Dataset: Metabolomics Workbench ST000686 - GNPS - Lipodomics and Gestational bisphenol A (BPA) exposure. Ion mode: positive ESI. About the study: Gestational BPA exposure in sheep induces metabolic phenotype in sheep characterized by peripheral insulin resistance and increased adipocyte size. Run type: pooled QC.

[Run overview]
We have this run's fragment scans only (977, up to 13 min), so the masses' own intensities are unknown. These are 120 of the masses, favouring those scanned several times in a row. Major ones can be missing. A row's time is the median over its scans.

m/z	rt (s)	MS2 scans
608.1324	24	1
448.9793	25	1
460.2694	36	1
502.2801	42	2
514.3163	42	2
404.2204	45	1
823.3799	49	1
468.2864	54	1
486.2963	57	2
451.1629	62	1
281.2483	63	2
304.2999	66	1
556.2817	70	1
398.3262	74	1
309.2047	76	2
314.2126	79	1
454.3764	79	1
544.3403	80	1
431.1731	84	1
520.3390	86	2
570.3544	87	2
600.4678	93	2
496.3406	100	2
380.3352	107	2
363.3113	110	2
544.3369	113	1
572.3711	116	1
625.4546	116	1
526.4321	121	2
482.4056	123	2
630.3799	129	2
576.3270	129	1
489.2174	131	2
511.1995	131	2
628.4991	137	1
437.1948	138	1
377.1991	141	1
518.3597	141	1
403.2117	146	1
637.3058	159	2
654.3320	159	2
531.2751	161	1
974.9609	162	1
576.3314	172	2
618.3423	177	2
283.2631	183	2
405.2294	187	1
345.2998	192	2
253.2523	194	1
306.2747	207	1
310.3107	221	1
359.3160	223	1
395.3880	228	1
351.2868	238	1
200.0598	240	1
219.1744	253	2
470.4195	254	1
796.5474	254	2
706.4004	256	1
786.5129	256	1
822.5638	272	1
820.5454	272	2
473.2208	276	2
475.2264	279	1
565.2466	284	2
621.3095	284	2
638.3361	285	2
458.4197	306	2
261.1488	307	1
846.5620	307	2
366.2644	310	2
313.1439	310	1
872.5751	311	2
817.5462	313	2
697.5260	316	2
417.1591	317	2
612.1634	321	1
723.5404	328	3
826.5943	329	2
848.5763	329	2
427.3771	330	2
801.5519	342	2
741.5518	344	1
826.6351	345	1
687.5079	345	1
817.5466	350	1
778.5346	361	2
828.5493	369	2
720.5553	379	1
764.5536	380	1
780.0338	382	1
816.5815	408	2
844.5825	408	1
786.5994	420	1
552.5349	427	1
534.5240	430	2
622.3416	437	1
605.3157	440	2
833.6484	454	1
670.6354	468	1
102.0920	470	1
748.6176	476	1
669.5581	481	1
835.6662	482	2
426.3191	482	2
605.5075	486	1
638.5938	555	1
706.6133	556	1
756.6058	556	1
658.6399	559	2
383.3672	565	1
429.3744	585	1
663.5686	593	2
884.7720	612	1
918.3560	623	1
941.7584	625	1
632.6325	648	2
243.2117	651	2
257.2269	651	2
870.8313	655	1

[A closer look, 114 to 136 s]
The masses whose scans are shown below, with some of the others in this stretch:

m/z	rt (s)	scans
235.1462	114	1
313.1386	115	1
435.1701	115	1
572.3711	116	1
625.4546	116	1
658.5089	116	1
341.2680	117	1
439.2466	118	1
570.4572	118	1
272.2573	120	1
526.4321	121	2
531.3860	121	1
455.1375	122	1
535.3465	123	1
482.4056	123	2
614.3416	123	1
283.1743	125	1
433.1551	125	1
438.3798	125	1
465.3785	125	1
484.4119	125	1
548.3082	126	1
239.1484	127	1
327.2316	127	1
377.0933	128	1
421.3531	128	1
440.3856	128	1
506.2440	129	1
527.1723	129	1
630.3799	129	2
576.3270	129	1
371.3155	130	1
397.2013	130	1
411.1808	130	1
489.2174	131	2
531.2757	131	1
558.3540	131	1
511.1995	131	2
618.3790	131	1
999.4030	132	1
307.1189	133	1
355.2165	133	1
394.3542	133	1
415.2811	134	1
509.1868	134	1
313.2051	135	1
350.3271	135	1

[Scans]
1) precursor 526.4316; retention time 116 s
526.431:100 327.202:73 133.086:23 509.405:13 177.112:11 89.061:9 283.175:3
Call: Ion C27H60NO8+, likely [M+NH4]+ of C27H56O8; structure open. Estimated probability 0.92. Class: Organooxygen compounds.
Peak formulas, by exact mass: 283.175: C12H27O7+ | 327.202: C14H31O8+ loss of C13H29N | 509.405: C27H57O8+ loss of NH3 | 526.431: precursor

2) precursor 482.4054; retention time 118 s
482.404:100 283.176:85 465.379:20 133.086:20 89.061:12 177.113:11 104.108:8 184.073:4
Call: Ion C25H56NO7+, likely [M+NH4]+ of C25H52O7; structure open. Estimated probability 0.94. Class: Organooxygen compounds.
Peak formulas, by exact mass: 283.176: C12H27O7+ loss of C13H29N | 465.379: C25H53O7+ loss of NH3 | 482.404: precursor
Ranked candidates for C25H52O7 [M+NH4]+: 0.22 CCCCCCCCCCCCCOCCOCCOCCOCCOCCOCCO | 0.10 CCCCCCCCCCCC(C)OCCOCCOCCOCCOCCOCCO (in silico) | 0.68 not listed

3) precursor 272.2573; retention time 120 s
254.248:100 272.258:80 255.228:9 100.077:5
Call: Ion formula probably C16H34NO2+. Estimated probability 0.80.
Peak formulas, by exact mass: 100.077: C5H10NO+ loss of C11H24O | 254.248: C16H32NO+ loss of H2O | 272.258: precursor

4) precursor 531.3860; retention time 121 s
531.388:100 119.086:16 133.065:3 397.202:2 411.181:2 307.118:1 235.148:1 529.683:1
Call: Appears at about the same time as scan 1, and together they fit one molecule, C27H56O8, as [M+NH4]+ there and [M+Na]+ here. The ion is then C27H56NaO8+.
Peak formulas, by exact mass: 119.086: C9H11+ | 133.065: C9H9O+ | 531.388: precursor

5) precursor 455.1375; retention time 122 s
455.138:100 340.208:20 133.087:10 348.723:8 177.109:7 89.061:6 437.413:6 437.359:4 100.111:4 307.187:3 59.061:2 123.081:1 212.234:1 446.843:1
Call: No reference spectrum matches. Formula: undetermined. Low-mass fragments fit 89.061 C4H9O2+, 59.061 C2H7N2+.

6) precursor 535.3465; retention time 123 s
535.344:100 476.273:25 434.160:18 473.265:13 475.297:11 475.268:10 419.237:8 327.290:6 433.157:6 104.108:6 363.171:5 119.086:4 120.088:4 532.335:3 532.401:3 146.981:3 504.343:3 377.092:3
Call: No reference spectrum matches. Formula: undetermined. Neutral losses: C3H9N to 476.273. Low-mass fragments fit 119.086 C9H11+, 104.108 C5H14NO+.

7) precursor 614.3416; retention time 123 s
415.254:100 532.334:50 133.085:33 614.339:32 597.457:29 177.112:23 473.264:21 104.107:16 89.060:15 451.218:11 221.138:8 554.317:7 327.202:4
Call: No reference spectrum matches. Formula: undetermined. Low-mass fragments fit 104.107 C5H14NO+, 89.060 C4H9O2+.

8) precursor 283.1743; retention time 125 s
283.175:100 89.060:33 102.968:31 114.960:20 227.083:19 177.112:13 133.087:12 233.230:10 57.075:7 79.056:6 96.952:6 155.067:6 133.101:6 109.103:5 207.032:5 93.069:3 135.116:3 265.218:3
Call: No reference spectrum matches. Formula: undetermined. Low-mass fragments fit 133.101 C10H13+, 89.060 C4H9O2+.

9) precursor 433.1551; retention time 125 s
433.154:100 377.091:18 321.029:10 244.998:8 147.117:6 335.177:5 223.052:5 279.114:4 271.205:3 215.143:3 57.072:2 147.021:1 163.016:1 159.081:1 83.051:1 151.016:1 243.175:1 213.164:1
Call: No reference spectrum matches. Formula: undetermined. Neutral losses: C4H8 to 377.091, H3PO4 to 335.177. Low-mass fragments fit 147.117 C11H15+.

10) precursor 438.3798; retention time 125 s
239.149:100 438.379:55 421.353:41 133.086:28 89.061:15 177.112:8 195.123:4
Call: Ion C23H52NO6+, likely [M+NH4]+ of C23H48O6; structure open. Estimated probability 0.98. Class: Organooxygen compounds.
Peak formulas, by exact mass: 195.123: C8H19O5+ | 239.149: C10H23O6+ loss of C13H29N | 421.353: C23H49O6+ loss of NH3 | 438.379: precursor
Ranked candidates for C23H48O6 [M+NH4]+: 0.20 2-[2-[2-[2-(2-tridecoxyethoxy)ethoxy]ethoxy]ethoxy]ethanol, CCCCCCCCCCCCCOCCOCCOCCOCCOCCO | 0.08 CCCCCCCCCCCC(C)OCCOCCOCCOCCOCCO (in silico) | 0.03 CC(C)CC(C)CCCC(C)CCOCCOCCOCCOCCOCCO | 0.69 not listed

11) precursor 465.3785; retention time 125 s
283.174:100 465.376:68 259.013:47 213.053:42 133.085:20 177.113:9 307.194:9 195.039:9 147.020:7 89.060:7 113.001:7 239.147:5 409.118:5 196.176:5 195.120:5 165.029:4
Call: Elutes with scan 2, and the two masses fit one molecule, C25H52O7, as [M+NH4]+ there and [M+H]+ here. So this ion is probably C25H53O7+.
Peak formulas, by exact mass: 239.147: C10H23O6+ | 283.174: C12H27O7+ loss of C13H26 | 465.376: precursor

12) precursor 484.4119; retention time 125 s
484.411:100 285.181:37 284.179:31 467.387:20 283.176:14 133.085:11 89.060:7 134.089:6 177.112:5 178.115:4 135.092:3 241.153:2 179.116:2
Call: Ion formula probably C25H56NO7+. What was isolated is the M+2 isotope of that ion.

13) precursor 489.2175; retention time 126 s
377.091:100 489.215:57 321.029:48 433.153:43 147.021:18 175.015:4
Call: Ion formula probably C23H39O7P2+. Another ion of the same compound would help confirm this. Estimated probability 0.78.
Peak formulas, by exact mass: 147.021: C5H8O3P+ | 175.015: C6H8O4P+ | 321.029: C11H15O7P2+ loss of C12H24 | 377.091: C15H23O7P2+ loss of C8H16 | 433.153: C19H31O7P2+ loss of C4H8 | 489.215: precursor

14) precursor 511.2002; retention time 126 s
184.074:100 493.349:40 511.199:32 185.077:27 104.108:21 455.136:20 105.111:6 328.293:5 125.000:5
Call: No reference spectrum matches. Formula: undetermined. Neutral losses: C4H8 to 455.136. Low-mass fragments fit 104.108 C5H14NO+.

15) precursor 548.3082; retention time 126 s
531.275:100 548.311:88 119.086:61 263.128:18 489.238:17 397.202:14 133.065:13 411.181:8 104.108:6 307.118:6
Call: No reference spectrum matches. Formula: undetermined. Neutral losses: C3H9N to 489.238. Low-mass fragments fit 119.086 C9H11+, 104.108 C5H14NO+.

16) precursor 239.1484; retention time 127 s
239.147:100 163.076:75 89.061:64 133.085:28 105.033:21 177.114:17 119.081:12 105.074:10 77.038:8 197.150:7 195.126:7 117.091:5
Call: Ion formula probably C10H23O6+. Estimated probability 0.82.
Peak formulas, by exact mass: 77.038: C6H5+ | 89.061: C4H9O2+ loss of C6H14O4 | 105.033: C7H5O+ | 117.091: C6H13O2+ loss of C4H10O4 | 133.085: C6H13O3+ loss of C4H10O3 | 239.147: precursor

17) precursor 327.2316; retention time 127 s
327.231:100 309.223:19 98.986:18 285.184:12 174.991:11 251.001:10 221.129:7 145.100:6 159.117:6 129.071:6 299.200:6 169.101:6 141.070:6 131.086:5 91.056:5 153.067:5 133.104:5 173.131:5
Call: Ion formula probably C22H31O2+. Estimated probability 0.80.
Peak formulas, by exact mass: 91.056: C7H7+ | 129.071: C10H9+ loss of C12H22O2 | 131.086: C10H11+ loss of C12H20O2 | 141.070: C11H9+ loss of C11H22O2 | 145.100: C11H13+ loss of C11H18O2 | 159.117: C12H15+ loss of C10H16O2 | 169.101: C13H13+ loss of C9H18O2 | 173.131: C13H17+ loss of C9H14O2 | 285.184: C19H25O2+ loss of C3H6 | 299.200: C20H27O2+ loss of C2H4 | 309.223: C22H29O+ loss of H2O | 327.231: precursor

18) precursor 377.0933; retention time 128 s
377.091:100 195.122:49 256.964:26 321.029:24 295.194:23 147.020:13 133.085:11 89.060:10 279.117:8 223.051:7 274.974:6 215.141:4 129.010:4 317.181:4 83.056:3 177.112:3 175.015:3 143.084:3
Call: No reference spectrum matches. Formula: undetermined. Neutral losses: C4H8 to 321.029, H3PO4 to 279.117. Low-mass fragments fit 89.060 C4H9O2+.

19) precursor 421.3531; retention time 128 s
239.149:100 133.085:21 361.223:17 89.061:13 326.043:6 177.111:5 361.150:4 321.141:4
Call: Comes out with scan 10, and the two masses fit one molecule, C23H48O6, as [M+NH4]+ there and [M+H]+ here. Going by this scan only: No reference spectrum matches. Ranked ion formulas (unconfirmed): C23H49O6+ 0.66. If right, neutral C23H48O6, [M+H]+. Low-mass fragments fit 89.061 C4H9O2+.

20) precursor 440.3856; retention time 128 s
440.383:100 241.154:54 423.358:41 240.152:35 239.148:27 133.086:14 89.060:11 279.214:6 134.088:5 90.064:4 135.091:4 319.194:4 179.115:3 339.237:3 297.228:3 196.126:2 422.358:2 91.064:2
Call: Ion formula probably C23H52NO6+. What was isolated is the M+2 isotope of that ion.

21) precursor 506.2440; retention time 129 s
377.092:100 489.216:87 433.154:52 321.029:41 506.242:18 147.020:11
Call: Ion C23H42NO7P2+, likely [M+NH4]+ of C23H38O7P2; structure open. Estimated probability 0.81.
Peak formulas, by exact mass: 147.020: C5H8O3P+ | 321.029: C11H15O7P2+ loss of C12H27N | 377.092: C15H23O7P2+ loss of C8H19N | 433.154: C19H31O7P2+ loss of C4H11N | 489.216: C23H39O7P2+ loss of NH3 | 506.242: precursor
Ranked candidates for C23H38O7P2 [M+NH4]+: 0.18 CC(C)(C)c1cc(C(C)(C)C)c(OP2OCC3(CO2)COP(=O)(O)OC3)c(C(C)(C)C)c1 (in silico) | 0.82 not listed

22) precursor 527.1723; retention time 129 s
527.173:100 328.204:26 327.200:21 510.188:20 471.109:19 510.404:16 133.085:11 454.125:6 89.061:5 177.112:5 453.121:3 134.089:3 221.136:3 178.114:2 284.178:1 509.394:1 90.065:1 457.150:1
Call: Appears at about the same time as scan 21, and the two masses fit one molecule, C23H38O7P2, as [M+NH4]+ there and [M+K]+ here. That would make the ion C23H38KO7P2+.
Peak formulas, by exact mass: 89.061: C4H9O2+ | 133.085: C6H13O3+ | 177.112: C8H17O4+ | 471.109: C19H30KO7P2+ loss of C4H8 | 527.173: precursor

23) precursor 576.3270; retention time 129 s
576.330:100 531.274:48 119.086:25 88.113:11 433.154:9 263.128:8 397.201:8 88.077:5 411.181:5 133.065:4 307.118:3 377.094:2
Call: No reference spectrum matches. Ranked ion formulas (unconfirmed): C28H51NO9P+ 0.16. Low-mass fragments fit 119.086 C9H11+, 88.113 C5H14N+, 88.077 C4H10NO+.

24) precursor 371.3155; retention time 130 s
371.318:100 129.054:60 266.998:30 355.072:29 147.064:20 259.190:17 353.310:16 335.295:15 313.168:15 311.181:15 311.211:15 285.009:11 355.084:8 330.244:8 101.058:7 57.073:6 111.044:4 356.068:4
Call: The ion is C22H43O4+.

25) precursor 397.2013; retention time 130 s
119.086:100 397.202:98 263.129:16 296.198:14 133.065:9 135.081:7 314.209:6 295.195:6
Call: Ion formula probably C24H29O5+. Estimated probability 0.66.
Peak formulas, by exact mass: 119.086: C9H11+ | 133.065: C9H9O+ | 135.081: C9H11O+ | 263.129: C15H19O4+ loss of C9H10O | 397.202: precursor
Ranked candidates for C24H30O6 [M+H-H2O]+: 0.17 Dimethyldibenzylidene sorbitol, Cc1ccc(C2OC3COC(c4ccc(C)c(C)c4)OC3C(C(O)CO)O2)cc1C | 0.83 not listed

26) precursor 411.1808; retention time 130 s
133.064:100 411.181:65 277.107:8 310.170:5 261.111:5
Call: Ion formula probably C24H27O6+. Estimated probability 0.53.
Peak formulas, by exact mass: 133.064: C9H9O+ | 261.111: C15H17O4+ loss of C9H10O2 | 277.107: C15H17O5+ loss of C9H10O | 411.181: precursor
Ranked candidates for C24H26O6 [M+H]+: 0.05 CCc1ccc(C(=O)OC2COC3C(OC(=O)c4ccc(CC)cc4)COC23)cc1 | 0.04 Cc1cc(C)cc(C(=O)OC2COC3C2OC2OC(c4cc(C)cc(C)c4)OC23)c1 (in silico) | 0.03 Cc1cc(C)cc(C(=O)OC2COC3C(OC(=O)c4cc(C)cc(C)c4)COC23)c1 (in silico) | 0.88 not listed

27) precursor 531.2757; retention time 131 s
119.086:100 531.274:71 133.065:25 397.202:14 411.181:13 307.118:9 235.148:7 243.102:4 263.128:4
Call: Ion formula probably C33H39O6+. Another ion of the same compound would help confirm this. Estimated probability 0.62.
Peak formulas, by exact mass: 119.086: C9H11+ | 133.065: C9H9O+ | 235.148: C18H19+ | 243.102: C15H15O3+ | 263.128: C15H19O4+ | 307.118: C16H19O6+ | 397.202: C24H29O5+ loss of C9H10O | 411.181: C24H27O6+ loss of C9H12 | 531.274: precursor

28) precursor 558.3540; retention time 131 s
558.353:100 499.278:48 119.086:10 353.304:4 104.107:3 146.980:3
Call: Likely the lipid LPC 19:1 (C27H54NO7P, [M+Na]+). Estimated probability 0.80.
Peak formulas, by exact mass: 104.107: C5H14NO+ | 119.086: C9H11+ | 499.278: C24H45NaO7P+ loss of C3H9N | 558.353: precursor

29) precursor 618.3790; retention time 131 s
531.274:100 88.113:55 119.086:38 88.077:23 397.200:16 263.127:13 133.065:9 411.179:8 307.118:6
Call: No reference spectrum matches. Ranked ion formulas (unconfirmed): C38H52NO6+ 0.15. Low-mass fragments fit 119.086 C9H11+, 88.113 C5H14N+, 88.077 C4H10NO+.

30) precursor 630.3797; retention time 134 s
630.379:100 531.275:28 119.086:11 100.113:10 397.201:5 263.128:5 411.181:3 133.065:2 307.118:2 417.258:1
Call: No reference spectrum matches. Ranked ion formulas (unconfirmed): C39H52NO6+ 0.14. Low-mass fragments fit 119.086 C9H11+, 100.113 C6H14N+.

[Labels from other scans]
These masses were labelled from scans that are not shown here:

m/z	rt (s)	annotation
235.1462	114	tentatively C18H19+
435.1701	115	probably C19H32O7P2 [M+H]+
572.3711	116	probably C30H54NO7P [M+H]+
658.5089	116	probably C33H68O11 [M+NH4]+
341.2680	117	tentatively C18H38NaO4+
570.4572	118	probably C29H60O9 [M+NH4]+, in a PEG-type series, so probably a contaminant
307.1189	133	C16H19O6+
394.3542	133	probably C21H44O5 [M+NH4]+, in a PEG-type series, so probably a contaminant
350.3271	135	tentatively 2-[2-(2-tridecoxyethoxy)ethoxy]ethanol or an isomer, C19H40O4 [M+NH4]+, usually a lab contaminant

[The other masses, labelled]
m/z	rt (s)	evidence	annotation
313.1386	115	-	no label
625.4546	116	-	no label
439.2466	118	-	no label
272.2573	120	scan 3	tentatively C16H34NO2+
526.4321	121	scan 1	probably C27H56O8 [M+NH4]+, in a PEG-type series, so probably a contaminant
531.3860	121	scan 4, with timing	probably [M+Na]+ of the molecule that gives 526.4321 (C27H56O8), in a PEG-type series, so probably a contaminant
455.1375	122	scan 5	no label
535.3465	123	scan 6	no label
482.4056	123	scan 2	probably C25H52O7 [M+NH4]+, in a PEG-type series, so probably a contaminant
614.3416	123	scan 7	no label
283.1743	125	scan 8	no label
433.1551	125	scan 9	no label
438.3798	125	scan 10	probably C23H48O6 [M+NH4]+, in a PEG-type series, so probably a contaminant
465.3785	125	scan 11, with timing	probably [M+H]+ of the molecule that gives 482.4056 (C25H52O7), in a PEG-type series, so probably a contaminant
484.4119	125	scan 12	perhaps an isotope peak of C25H56NO7+
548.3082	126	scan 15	no label
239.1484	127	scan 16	tentatively C10H23O6+
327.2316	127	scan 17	tentatively C22H31O2+
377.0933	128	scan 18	no label
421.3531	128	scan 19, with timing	probably [M+H]+ of the molecule that gives 438.3798 (C23H48O6), in a PEG-type series, so probably a contaminant
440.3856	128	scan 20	perhaps an isotope peak of C23H52NO6+
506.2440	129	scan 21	probably C23H38O7P2 [M+NH4]+
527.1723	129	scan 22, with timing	probably [M+K]+ of the molecule that gives 506.2440 (C23H38O7P2)
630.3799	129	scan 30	no label
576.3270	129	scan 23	no label
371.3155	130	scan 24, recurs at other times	probably C22H43O4+ (perhaps background, or a peak's tail)
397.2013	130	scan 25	tentatively C24H29O5+
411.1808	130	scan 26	tentatively C24H27O6+
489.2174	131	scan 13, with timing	probably [M+H]+ of the molecule that gives 506.2440 (C23H38O7P2)
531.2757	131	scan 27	tentatively C33H39O6+
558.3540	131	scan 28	likely LPC 19:1, C27H54NO7P [M+Na]+
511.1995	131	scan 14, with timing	probably [M+Na]+ of the molecule that gives 506.2440 (C23H38O7P2)
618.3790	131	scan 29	no label
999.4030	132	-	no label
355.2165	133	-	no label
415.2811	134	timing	probably [M+K]+ of the molecule that gives 394.3542 (C21H44O5), in a PEG-type series, so probably a contaminant
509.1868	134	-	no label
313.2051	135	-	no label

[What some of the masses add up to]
- At 121 s, 2 masses probably come from one molecule, C27H56O8, in a PEG-type series, so probably a contaminant: 526.4321 [M+NH4]+ and 531.3860 [M+Na]+.
- At 123 s, 2 masses probably come from one molecule, C25H52O7, in a PEG-type series, so probably a contaminant: 482.4056 [M+NH4]+ and 465.3785 [M+H]+.
- At 125 s, 2 masses probably come from one molecule, C23H48O6, in a PEG-type series, so probably a contaminant: 438.3798 [M+NH4]+ and 421.3531 [M+H]+.
- At 129 s, 4 masses probably come from one molecule, C23H38O7P2: 506.2440 [M+NH4]+, 489.2174 [M+H]+, 511.1995 [M+Na]+ and 527.1723 [M+K]+.
- At 133 s, 2 masses probably come from one molecule, C21H44O5, in a PEG-type series, so probably a contaminant: 394.3542 [M+NH4]+ and 415.2811 [M+K]+.